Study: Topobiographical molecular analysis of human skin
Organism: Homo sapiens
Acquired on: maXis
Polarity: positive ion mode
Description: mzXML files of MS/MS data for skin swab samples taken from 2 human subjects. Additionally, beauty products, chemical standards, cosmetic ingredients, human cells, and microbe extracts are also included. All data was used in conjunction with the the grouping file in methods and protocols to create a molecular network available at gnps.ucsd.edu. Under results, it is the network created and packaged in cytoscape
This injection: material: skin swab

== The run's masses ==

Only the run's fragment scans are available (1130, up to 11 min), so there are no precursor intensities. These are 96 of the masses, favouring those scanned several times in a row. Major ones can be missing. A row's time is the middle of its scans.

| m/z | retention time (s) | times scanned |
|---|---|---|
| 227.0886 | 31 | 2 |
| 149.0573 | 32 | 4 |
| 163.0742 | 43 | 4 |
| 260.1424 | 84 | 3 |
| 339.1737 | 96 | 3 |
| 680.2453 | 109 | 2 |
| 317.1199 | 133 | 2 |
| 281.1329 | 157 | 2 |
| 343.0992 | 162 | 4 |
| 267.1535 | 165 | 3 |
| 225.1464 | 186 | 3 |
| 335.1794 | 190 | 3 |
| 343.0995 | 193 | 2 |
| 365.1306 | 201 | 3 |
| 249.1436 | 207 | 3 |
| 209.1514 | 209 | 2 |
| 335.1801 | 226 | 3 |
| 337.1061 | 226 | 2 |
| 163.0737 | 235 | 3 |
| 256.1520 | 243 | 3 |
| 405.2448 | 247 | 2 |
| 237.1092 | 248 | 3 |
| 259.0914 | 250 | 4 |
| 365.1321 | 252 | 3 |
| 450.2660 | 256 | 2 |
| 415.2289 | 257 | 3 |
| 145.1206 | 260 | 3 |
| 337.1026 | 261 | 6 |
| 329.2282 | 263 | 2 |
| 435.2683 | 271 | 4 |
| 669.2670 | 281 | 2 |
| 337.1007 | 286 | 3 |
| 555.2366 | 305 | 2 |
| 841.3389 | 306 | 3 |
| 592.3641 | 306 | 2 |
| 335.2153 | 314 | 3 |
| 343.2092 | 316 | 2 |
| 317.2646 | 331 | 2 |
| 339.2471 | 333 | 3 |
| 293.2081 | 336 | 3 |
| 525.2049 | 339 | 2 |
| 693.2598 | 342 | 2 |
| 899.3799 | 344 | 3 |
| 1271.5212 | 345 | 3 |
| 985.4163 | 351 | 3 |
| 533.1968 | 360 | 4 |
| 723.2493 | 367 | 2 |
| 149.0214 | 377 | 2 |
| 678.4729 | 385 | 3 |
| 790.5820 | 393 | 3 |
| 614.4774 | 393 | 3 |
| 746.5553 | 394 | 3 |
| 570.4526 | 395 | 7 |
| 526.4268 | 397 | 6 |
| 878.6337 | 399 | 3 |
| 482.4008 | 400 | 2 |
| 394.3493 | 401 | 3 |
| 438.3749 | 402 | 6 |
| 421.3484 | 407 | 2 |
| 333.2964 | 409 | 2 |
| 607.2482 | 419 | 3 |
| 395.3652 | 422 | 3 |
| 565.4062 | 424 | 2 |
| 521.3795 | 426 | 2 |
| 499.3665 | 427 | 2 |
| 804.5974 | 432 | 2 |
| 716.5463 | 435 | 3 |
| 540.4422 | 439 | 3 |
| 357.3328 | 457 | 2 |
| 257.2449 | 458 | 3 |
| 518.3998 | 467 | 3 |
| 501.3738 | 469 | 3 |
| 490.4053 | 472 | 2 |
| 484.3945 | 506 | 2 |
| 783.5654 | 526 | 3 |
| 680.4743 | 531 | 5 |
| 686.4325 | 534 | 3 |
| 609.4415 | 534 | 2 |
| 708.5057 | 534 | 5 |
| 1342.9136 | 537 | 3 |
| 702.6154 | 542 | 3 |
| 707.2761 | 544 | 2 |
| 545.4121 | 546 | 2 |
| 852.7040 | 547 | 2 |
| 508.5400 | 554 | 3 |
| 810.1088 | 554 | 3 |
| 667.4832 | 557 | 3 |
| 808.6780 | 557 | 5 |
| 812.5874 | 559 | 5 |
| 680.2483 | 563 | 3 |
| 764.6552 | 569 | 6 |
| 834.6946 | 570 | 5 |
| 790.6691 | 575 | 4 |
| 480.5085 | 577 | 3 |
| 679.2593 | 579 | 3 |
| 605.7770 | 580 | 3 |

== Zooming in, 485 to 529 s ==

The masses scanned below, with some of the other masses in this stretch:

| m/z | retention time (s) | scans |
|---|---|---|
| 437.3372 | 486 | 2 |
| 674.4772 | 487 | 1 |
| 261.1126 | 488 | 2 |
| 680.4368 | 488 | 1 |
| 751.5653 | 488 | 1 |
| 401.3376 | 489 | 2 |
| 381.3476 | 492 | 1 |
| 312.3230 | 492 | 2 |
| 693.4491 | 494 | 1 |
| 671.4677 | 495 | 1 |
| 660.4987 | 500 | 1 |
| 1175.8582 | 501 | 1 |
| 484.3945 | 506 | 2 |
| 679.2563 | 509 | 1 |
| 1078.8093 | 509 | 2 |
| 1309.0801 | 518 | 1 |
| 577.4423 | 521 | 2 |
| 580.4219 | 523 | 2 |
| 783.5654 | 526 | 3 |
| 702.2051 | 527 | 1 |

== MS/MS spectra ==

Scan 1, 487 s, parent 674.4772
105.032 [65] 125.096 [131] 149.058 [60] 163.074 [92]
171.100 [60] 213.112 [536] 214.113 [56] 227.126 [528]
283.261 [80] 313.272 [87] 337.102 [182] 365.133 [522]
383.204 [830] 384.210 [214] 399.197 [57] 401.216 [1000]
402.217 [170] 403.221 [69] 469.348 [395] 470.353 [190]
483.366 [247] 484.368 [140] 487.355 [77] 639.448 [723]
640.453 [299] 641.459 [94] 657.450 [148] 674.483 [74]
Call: Best ion formula, uncertain: C36H68NO10+.
Annotated peaks: 105.032 C7H5O+; 125.096 C8H13O+; 149.058 C9H9O2+; 163.074 C10H11O2+; 171.100 C9H15O3+; 213.112 C11H17O4+; 227.126 C12H19O4+; 283.261 C18H35O2+; 313.272 C19H37O3+; 401.216 C20H33O8+; 469.348 C27H49O6+; 483.366 C28H51O6+ (C8H17NO4 lost); 487.355 C27H51O7+ (C9H17NO3 lost); 639.448 C36H63O9+ (H2O + NH3 lost); 657.450 C36H65O10+ (NH3 lost)

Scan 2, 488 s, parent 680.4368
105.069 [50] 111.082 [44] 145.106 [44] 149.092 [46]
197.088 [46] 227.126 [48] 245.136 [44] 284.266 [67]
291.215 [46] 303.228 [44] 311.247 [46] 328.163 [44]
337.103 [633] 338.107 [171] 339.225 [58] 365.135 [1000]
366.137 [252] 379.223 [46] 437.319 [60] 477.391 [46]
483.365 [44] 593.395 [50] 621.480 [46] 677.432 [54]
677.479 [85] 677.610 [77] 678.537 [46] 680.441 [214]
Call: Likely formula C37H58O10 ([M+NH4]+, ion C37H62NO10+). A better scan would help confirm this.
Annotated peaks: 105.069 C8H9+; 111.082 C7H11O+; 227.126 C12H19O4+; 245.136 C12H21O5+; 291.215 C15H31O5+; 303.228 C20H31O2+; 337.103 C20H17O5+; 437.319 C26H45O5+; 477.391 C30H53O4+; 483.365 C28H51O6+ (C9H11NO4 lost); 593.395 C34H57O8+ (C3H5NO2 lost)

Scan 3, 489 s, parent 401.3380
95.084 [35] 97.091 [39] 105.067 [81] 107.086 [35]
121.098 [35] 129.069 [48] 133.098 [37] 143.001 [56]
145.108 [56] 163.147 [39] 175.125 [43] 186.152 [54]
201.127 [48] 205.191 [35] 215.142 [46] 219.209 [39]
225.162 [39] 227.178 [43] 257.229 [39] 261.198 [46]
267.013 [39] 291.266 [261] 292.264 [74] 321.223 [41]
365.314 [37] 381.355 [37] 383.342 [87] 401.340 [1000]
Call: Best ion formula, uncertain: C27H45O2+. A better scan would help confirm this.

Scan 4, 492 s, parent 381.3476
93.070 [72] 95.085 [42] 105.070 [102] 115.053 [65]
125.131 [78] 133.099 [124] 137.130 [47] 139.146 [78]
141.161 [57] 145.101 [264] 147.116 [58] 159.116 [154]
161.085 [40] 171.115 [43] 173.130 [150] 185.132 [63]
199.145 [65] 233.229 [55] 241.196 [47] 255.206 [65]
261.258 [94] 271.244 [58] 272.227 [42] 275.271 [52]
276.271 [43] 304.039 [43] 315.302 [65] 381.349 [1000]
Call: Best ion formula, uncertain: C28H45+. A better scan would help confirm this.
Annotated peaks: 93.070 C7H9+; 95.085 C7H11+; 105.070 C8H9+; 115.053 C9H7+; 125.131 C9H17+; 133.099 C10H13+; 139.146 C10H19+; 145.101 C11H13+; 147.116 C11H15+; 159.116 C12H15+; 171.115 C13H15+; 173.130 C13H17+; 185.132 C14H17+ (C14H28 lost); 199.145 C15H19+ (C13H26 lost); 241.196 C18H25+ (C10H20 lost); 261.258 C19H33+ (C9H12 lost); 271.244 C20H31+ (C8H14 lost); 275.271 C20H35+ (C8H10 lost); 315.302 C23H39+ (C5H6 lost); 381.349 C28H45+ (precursor)

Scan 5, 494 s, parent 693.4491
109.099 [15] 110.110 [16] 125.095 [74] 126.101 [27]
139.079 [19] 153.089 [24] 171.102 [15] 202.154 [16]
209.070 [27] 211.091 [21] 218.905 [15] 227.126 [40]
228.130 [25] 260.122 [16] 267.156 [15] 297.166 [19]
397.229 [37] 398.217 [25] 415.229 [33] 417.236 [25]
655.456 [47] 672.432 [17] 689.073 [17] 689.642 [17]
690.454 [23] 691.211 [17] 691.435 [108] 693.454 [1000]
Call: Ion formula C37H66NaO10+; adduct and structure open. Another ion of the same compound would help confirm this.

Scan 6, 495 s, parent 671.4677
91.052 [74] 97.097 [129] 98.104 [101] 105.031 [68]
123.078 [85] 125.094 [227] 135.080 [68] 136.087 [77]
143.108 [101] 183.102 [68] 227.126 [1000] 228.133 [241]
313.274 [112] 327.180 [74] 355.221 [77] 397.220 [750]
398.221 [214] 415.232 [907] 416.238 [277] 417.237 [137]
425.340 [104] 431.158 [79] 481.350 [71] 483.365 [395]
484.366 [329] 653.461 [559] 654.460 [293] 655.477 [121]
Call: Best ion formula, uncertain: C37H67O10+.
Annotated peaks: 91.052 C7H7+; 105.031 C7H5O+; 123.078 C8H11O+; 125.094 C8H13O+; 135.080 C9H11O+; 183.102 C10H15O3+; 227.126 C12H19O4+; 313.274 C19H37O3+; 327.180 C17H27O6+; 355.221 C23H31O3+; 397.220 C21H33O7+; 415.232 C21H35O8+; 481.350 C28H49O6+ (C9H18O4 lost); 483.365 C28H51O6+ (C9H16O4 lost); 653.461 C37H65O9+ (H2O lost)

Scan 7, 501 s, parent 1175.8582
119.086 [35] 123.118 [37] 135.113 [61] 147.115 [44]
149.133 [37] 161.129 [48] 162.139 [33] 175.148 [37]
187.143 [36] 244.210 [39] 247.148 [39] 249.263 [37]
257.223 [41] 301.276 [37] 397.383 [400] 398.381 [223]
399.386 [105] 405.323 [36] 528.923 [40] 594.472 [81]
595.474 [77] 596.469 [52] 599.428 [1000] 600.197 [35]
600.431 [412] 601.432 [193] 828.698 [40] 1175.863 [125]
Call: Best ion formula, uncertain: C70H120NaO12+. Some main peaks are unassigned, so the spectrum may be mixed.

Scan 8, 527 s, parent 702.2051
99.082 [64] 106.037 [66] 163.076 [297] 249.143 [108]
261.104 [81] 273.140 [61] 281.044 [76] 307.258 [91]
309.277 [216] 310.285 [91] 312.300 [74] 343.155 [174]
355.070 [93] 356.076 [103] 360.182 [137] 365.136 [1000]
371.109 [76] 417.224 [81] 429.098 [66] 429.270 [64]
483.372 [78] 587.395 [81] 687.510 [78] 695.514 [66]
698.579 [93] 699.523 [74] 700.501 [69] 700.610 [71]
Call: Reads as siloxane background ion. A better scan would help confirm this.

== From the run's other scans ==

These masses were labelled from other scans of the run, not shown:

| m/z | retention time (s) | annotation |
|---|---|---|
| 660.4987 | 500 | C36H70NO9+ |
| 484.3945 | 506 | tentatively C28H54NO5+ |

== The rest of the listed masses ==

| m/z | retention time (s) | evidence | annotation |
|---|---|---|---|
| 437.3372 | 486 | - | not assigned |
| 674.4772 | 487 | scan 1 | tentatively C36H68NO10+ |
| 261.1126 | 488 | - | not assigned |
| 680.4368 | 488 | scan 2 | probably C37H58O10 [M+NH4]+ |
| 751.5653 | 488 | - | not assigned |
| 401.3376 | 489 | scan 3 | tentatively C27H45O2+ |
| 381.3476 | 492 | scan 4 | tentatively C28H45+ |
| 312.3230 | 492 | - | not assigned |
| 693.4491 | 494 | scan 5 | probably C37H66NaO10+ |
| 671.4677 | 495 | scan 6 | tentatively C37H67O10+ |
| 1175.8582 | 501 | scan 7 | tentatively C70H120NaO12+ (the spectrum may be mixed) |
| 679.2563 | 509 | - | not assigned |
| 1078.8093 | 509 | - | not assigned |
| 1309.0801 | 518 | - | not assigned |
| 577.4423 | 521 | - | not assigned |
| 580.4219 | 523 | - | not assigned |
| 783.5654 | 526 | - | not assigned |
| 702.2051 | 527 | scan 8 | probably a siloxane background ion |